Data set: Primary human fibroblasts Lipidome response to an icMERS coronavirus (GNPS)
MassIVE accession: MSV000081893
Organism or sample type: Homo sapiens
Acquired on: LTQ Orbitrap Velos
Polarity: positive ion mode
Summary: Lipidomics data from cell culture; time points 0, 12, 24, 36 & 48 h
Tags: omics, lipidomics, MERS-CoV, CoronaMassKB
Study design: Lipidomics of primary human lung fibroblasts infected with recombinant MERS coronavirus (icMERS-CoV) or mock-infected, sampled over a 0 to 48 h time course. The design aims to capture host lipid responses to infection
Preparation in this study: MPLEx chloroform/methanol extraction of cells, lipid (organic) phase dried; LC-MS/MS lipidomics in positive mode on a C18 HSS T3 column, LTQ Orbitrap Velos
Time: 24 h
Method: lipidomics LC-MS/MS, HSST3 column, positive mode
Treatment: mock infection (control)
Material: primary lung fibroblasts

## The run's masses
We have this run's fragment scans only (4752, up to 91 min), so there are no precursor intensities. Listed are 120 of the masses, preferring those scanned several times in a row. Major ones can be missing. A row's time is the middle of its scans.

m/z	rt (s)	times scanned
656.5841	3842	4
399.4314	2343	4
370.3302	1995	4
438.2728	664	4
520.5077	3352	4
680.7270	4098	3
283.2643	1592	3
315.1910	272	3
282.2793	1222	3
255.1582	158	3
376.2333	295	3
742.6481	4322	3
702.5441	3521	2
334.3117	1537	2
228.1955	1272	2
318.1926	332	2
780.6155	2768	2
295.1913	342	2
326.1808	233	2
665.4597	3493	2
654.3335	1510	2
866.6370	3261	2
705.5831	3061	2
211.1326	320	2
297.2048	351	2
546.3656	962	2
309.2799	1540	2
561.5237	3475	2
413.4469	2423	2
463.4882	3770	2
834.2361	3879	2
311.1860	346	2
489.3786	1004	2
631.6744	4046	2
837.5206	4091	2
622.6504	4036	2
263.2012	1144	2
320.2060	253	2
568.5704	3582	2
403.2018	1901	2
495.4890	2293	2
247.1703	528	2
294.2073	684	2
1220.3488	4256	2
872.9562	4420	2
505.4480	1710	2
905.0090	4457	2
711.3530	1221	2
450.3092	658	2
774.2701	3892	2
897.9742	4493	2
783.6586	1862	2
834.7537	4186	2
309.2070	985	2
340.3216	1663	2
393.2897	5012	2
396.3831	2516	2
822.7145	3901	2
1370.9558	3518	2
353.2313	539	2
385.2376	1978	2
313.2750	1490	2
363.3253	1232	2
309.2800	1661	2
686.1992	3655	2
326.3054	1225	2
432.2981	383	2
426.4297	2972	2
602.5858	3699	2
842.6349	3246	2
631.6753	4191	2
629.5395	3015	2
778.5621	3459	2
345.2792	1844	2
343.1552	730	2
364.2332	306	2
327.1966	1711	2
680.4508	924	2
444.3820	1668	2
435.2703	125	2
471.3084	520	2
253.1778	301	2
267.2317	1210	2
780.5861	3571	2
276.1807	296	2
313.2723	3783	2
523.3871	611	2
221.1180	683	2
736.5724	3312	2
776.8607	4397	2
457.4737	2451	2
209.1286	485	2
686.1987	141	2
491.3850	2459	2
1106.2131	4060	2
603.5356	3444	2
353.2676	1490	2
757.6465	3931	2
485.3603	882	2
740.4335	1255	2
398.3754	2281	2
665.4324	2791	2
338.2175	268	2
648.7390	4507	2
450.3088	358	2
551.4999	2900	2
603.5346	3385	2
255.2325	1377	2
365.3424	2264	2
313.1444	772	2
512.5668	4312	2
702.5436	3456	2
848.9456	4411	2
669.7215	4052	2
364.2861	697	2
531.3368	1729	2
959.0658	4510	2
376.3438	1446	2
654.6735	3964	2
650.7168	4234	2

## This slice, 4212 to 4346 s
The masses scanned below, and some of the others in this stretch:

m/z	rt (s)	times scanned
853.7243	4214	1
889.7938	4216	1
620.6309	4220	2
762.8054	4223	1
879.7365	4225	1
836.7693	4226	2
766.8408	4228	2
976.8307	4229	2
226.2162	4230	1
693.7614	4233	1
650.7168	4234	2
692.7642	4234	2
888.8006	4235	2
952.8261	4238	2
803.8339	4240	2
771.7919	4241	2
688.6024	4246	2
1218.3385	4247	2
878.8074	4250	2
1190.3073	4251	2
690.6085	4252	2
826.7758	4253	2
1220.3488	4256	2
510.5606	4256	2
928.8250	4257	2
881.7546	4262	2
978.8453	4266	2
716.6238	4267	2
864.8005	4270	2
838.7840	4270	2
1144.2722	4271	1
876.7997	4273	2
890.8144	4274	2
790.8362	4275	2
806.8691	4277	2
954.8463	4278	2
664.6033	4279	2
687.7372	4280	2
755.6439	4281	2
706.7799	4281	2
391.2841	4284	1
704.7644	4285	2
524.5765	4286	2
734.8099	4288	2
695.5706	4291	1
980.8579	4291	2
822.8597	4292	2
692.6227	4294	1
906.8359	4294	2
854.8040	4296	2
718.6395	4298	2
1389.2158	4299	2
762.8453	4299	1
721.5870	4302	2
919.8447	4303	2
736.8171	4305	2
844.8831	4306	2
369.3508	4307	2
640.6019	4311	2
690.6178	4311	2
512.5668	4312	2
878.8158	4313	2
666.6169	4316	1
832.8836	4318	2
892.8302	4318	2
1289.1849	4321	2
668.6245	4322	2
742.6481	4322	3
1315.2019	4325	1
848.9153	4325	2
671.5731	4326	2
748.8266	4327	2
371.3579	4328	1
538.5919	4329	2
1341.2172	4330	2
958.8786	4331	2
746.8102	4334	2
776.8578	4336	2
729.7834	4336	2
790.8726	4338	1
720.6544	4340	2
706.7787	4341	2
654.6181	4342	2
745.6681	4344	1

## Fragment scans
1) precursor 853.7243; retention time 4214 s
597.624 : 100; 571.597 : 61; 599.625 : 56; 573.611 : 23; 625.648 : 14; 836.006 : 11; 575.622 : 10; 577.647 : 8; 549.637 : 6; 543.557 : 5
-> Ion formula C53H98NaO6+; adduct and structure open. A better scan would help confirm this.

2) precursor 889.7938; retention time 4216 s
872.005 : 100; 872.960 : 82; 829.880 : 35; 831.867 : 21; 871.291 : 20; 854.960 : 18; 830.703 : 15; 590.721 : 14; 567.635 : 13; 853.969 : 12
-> Ion formula probably C55H105N2O6+. Another ion of the same compound would help confirm this.

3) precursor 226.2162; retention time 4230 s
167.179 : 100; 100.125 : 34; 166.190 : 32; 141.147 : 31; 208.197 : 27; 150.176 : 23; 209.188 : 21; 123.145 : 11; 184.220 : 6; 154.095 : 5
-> Ion formula probably C14H28NO+.

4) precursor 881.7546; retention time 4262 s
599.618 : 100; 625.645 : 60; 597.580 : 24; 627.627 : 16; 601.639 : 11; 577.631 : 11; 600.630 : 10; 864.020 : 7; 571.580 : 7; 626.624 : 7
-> Ion C55H102NaO6+, likely [M+Na]+ of C55H102O6; structure open. (p = 0.86). Likely class: Glycerolipids. A better scan would help confirm this.
Peaks:
- 577.631 C40H81O+
- 597.580 C38H77O4+
- 599.618 C42H79O+
- 625.645 C41H85O3+
- 627.627 C40H83O4+

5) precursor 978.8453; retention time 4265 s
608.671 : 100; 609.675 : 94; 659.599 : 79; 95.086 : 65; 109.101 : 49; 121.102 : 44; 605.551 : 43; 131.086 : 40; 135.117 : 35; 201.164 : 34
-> Ion formula probably C63H112NO6+. (p = 0.65).
Peaks:
- 95.086 C7H11+
- 109.101 C8H13+
- 121.102 C9H13+
- 131.086 C10H11+
- 135.117 C10H15+
- 201.164 C15H21+
- 605.551 C39H73O4+
- 608.671 C41H86NO+
- 659.599 C43H79O4+

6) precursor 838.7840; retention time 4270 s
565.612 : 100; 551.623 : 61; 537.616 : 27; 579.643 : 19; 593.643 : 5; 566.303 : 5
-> Ion formula C52H104NO6+; adduct and structure open. (p = 0.98). Likely class: Glycerolipids. A better scan would help confirm this.
Peaks:
- 579.643 C40H83O+

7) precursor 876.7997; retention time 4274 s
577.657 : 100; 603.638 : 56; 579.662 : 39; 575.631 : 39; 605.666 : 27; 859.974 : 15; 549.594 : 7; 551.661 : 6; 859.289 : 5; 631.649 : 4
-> Ion formula C55H106NO6+; adduct and structure open. A better scan would help confirm this.

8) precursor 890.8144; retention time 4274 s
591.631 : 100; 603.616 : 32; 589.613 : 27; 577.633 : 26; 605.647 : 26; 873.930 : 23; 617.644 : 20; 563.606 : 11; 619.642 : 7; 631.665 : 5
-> Ion formula probably C56H108NO6+. A better scan would help confirm this. (p = 0.66).
Peaks:
- 577.633 C40H81O+
- 619.642 C42H83O2+

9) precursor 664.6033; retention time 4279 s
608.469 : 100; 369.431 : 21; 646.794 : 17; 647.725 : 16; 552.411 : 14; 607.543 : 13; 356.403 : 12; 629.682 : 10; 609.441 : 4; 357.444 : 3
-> Ion formula probably C45H78NO2+. A better scan would help confirm this.

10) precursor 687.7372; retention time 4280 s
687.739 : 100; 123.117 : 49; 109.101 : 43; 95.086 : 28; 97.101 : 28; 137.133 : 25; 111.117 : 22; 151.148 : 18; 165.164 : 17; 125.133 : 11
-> Ranked ion formulas (unconfirmed): C48H95O+, score 0.31. Fragments with one fitting formula: 165.164 C12H21+, 151.148 C11H19+, 137.133 C10H17+, 125.133 C9H17+, 123.117 C9H15+, 111.117 C8H15+, 109.101 C8H13+, 97.101 C7H13+, 95.086 C7H11+.

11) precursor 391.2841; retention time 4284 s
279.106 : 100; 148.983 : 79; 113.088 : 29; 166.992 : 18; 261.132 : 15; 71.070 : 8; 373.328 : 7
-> Likely siloxane background ion. A better scan would help confirm this. (p = 0.93)

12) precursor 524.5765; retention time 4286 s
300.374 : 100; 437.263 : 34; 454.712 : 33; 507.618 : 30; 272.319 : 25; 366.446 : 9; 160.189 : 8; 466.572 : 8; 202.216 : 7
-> Ion formula C35H74NO+; adduct and structure open. A better scan would help confirm this.

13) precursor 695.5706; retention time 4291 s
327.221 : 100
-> Ion formula C47H76NaO2+; adduct and structure open. A better scan would help confirm this. Some main peaks are unassigned, so the spectrum may be mixed.

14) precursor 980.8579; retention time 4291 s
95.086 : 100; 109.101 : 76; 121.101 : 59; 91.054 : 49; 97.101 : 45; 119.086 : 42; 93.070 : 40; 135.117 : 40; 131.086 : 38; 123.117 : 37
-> Ion C63H114NO6+, likely [M+NH4]+ of C63H110O6; structure open. (p = 0.99).
Peaks:
- 91.054 C7H7+
- 93.070 C7H9+
- 95.086 C7H11+
- 97.101 C7H13+
- 109.101 C8H13+
- 119.086 C9H11+
- 121.101 C9H13+
- 123.117 C9H15+
- 131.086 C10H11+
- 135.117 C10H15+

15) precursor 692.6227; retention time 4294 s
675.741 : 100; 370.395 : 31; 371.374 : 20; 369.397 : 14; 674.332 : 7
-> Ion formula probably C43H82NO5+. A better scan would help confirm this. Some main peaks are unassigned, so the spectrum may be mixed.

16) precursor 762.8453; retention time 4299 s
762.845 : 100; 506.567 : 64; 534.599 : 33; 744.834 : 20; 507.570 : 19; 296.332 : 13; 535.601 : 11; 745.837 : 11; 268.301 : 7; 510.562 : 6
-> Tentatively hexadecyl-hydroxy-dioctadecylazanium, CCCCCCCCCCCCCCCCCC[N+](O)(CCCCCCCCCCCCCCCC)CCCCCCCCCCCCCCCCCC or a related isomer (C52H108NO, [M]+). (p = 0.68).
Peaks:
- 268.301 C18H38N+
- 296.332 C20H42N+
- 506.567 C35H72N+
- 510.562 C34H72NO+
- 534.599 C37H76N+
- 744.834 C52H106N+
- 762.845 precursor

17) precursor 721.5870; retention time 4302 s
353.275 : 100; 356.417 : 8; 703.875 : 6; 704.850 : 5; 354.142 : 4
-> Ion formula probably C49H78NaO2+. A better scan would help confirm this. Some main peaks are unassigned, so the spectrum may be mixed.

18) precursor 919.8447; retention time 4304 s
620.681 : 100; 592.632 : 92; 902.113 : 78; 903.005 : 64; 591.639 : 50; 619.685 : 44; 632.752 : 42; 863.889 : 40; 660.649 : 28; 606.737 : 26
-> Ion formula probably C57H111N2O6+. Another ion of the same compound would help confirm this.

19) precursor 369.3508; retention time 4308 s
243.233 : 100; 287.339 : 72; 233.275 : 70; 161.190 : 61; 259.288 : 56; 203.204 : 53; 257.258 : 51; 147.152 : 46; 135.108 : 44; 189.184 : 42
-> Ion formula C27H45+; adduct and structure open. A better scan would help confirm this. Some main peaks are unassigned, so the spectrum may be mixed.

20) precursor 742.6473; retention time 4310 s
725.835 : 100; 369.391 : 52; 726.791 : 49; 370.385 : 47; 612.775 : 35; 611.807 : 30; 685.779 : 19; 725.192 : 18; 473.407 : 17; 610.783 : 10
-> Ion formula probably C51H84NO2+. A better scan would help confirm this. Some main peaks are unassigned, so the spectrum may be mixed.

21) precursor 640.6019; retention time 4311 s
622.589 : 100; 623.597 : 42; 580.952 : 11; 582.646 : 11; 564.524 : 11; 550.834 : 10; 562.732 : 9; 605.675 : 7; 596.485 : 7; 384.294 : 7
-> Ion formula probably C43H78NO2+. (p = 0.62).
Peaks:
- 622.589 C43H76NO+

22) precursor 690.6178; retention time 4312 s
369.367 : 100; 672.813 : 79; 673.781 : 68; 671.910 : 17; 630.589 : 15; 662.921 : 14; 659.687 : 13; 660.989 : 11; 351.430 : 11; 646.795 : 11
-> Ion formula probably C47H80NO2+. A better scan would help confirm this.

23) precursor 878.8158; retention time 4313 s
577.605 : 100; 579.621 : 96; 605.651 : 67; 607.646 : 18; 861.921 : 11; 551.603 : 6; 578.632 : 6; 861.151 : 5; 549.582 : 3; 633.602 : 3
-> Ion formula probably C55H108NO6+. A better scan would help confirm this.

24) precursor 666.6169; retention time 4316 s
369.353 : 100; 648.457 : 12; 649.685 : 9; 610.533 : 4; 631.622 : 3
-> Lipid: CE 18:2 (C45H76O2, [M+NH4]+).
Peaks:
- 369.353 C27H45+

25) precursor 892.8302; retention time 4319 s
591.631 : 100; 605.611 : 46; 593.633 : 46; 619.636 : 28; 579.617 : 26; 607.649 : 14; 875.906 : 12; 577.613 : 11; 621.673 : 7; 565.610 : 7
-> Ion formula C56H110NO6+; adduct and structure open. (p = 0.98). Likely class: Glycerolipids. A better scan would help confirm this.
Peaks:
- 619.636 C42H83O2+

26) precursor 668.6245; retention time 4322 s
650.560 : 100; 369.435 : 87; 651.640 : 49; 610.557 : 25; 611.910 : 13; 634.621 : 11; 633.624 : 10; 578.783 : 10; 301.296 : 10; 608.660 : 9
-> Ion formula probably C41H82NO5+. A better scan would help confirm this.

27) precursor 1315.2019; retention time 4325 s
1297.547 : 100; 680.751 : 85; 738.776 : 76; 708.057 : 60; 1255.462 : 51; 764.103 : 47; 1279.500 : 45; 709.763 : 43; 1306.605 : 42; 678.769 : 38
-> Ion formula C90H156NO4+; adduct and structure open. Another ion of the same compound would help confirm this. Some main peaks are unassigned, so the spectrum may be mixed.

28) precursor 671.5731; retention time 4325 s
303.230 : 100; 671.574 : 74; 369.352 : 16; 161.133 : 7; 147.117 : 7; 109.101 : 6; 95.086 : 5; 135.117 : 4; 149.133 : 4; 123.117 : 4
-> A weak lead: CE 18:2, C45H76O2, [M+Na]+. (p = 0.57).
Peaks:
- 95.086 C7H11+
- 109.101 C8H13+
- 135.117 C10H15+
- 147.117 C11H15+
- 149.133 C11H17+
- 161.133 C12H17+
- 671.574 precursor

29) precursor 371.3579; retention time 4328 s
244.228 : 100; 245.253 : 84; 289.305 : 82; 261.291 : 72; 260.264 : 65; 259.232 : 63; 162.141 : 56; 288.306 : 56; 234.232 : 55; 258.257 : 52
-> Unknown.

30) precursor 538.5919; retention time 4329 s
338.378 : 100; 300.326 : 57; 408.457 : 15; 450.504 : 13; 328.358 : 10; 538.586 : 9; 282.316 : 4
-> Ion C36H76NO+, likely [M+H]+ of C36H75NO; structure open. (p = 0.86).
Peaks:
- 282.316 C19H40N+
- 300.326 C19H42NO+
- 328.358 C21H46NO+
- 338.378 C23H48N+
- 408.457 C28H58N+
- 450.504 C31H64N+

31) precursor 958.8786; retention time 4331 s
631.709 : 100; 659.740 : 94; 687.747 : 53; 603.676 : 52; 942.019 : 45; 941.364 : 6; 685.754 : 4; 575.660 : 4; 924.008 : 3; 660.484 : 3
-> Ion formula probably C61H116NO6+.
Peaks:
- 603.676 C43H87+
- 631.709 C45H91+
- 659.740 C47H95+
- 685.754 C49H97+

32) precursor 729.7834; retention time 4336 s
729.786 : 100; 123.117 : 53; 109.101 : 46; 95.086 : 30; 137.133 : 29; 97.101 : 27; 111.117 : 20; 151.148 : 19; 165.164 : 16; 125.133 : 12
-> Ranked ion formulas (unconfirmed): C51H101O+, score 0.62. The first would be C51H100O as [M+H]+. Under C51H101O+: peaks explained: 165.164 C12H21+, 151.148 C11H19+, 137.133 C10H17+, 125.133 C9H17+, 123.117 C9H15+, 111.117 C8H15+, 109.101 C8H13+, 97.101 C7H13+, 95.086 C7H11+.

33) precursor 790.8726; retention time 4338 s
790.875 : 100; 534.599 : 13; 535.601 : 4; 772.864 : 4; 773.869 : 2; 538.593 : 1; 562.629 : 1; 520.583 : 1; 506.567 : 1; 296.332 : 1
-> Tentatively N,N-dioctadecyloctadecan-1-amine oxide, CCCCCCCCCCCCCCCCCC[N+]([O-])(CCCCCCCCCCCCCCCCCC)CCCCCCCCCCCCCCCCCC or a related isomer (C54H111NO, [M+H]+). (p = 0.60).
Peaks:
- 296.332 C20H42N+
- 506.567 C35H72N+
- 520.583 C36H74N+
- 534.599 C37H76N+
- 538.593 C36H76NO+
- 562.629 C39H80N+
- 772.864 C54H110N+
- 790.875 precursor

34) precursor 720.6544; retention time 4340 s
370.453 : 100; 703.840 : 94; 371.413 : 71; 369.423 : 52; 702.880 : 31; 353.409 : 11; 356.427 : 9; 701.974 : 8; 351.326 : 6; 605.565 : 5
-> Ion formula probably C45H86NO5+. A better scan would help confirm this. Some main peaks are unassigned, so the spectrum may be mixed.

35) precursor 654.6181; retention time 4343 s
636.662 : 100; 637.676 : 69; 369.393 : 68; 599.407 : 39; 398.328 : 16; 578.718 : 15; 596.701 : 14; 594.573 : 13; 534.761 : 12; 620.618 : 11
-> Ion formula C44H80NO2+; adduct and structure open. A better scan would help confirm this.

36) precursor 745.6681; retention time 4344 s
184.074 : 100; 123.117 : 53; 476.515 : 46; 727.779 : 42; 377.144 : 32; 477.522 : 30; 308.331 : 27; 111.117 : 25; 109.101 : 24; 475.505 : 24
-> Fragments with one fitting formula: 123.117 C9H15+, 111.117 C8H15+.

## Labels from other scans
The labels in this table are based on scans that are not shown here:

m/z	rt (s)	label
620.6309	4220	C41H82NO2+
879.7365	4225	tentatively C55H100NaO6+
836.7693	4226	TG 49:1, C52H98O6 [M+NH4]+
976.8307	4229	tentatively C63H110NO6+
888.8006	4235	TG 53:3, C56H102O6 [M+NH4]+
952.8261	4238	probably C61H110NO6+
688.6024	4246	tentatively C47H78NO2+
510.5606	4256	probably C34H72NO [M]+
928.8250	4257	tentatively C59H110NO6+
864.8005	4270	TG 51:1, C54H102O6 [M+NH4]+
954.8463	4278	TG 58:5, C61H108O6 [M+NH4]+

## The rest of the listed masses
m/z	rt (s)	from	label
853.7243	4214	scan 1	probably C53H98NaO6+
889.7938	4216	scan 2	tentatively C55H105N2O6+
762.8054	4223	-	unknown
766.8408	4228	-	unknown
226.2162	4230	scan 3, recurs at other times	tentatively C14H28NO+ (perhaps background, or a peak's tail)
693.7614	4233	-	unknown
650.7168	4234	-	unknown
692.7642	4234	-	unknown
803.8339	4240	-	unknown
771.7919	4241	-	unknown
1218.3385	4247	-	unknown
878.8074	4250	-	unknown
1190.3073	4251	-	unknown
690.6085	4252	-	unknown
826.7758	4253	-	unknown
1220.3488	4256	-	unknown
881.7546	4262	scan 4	probably C55H102O6 [M+Na]+
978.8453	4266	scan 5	tentatively C63H112NO6+
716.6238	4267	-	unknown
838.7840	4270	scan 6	probably C52H104NO6+
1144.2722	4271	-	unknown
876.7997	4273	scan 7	probably C55H106NO6+
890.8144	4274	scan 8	tentatively C56H108NO6+
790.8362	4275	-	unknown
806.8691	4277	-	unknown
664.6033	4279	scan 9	tentatively C45H78NO2+
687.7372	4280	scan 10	unknown
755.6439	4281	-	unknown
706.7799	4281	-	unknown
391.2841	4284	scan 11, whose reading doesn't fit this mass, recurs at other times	unknown (perhaps background, or a peak's tail)
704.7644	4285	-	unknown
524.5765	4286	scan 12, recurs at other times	probably C35H74NO+ (perhaps background, or a peak's tail)
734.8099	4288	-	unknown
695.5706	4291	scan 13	probably C47H76NaO2+ (the spectrum may be mixed)
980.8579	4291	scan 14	probably C63H110O6 [M+NH4]+
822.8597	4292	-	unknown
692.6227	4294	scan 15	tentatively C43H82NO5+ (the spectrum may be mixed)
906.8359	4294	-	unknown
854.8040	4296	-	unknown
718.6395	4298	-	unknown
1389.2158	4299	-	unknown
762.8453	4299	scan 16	tentatively hexadecyl-hydroxy-dioctadecylazanium or an isomer, C52H108NO [M]+, usually a lab contaminant
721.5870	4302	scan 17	tentatively C49H78NaO2+ (the spectrum may be mixed)
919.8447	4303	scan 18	tentatively C57H111N2O6+
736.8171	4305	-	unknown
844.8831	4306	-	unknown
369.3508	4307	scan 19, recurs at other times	probably C27H45+ (the spectrum may be mixed) (perhaps background, or a peak's tail)
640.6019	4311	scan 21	tentatively C43H78NO2+
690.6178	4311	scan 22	tentatively C47H80NO2+
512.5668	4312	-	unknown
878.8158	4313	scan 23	tentatively C55H108NO6+
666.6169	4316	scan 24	CE 18:2, C45H76O2 [M+NH4]+
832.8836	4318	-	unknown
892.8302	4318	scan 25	probably C56H110NO6+
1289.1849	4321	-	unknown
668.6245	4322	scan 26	tentatively C41H82NO5+
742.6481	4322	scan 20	tentatively C51H84NO2+ (the spectrum may be mixed)
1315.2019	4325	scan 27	probably C90H156NO4+ (the spectrum may be mixed)
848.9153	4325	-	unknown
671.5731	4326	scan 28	tentatively CE 18:2, C45H76O2 [M+Na]+
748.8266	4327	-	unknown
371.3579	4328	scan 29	unknown
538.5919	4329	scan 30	probably C36H75NO [M+H]+
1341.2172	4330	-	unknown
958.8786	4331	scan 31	tentatively C61H116NO6+
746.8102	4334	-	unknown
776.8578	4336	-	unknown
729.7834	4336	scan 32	unknown
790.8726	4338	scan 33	tentatively N,N-dioctadecyloctadecan-1-amine oxide or an isomer, C54H111NO [M+H]+, usually a lab contaminant
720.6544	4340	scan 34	tentatively C45H86NO5+ (the spectrum may be mixed)
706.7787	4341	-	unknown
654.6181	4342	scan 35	probably C44H80NO2+
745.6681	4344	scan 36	unknown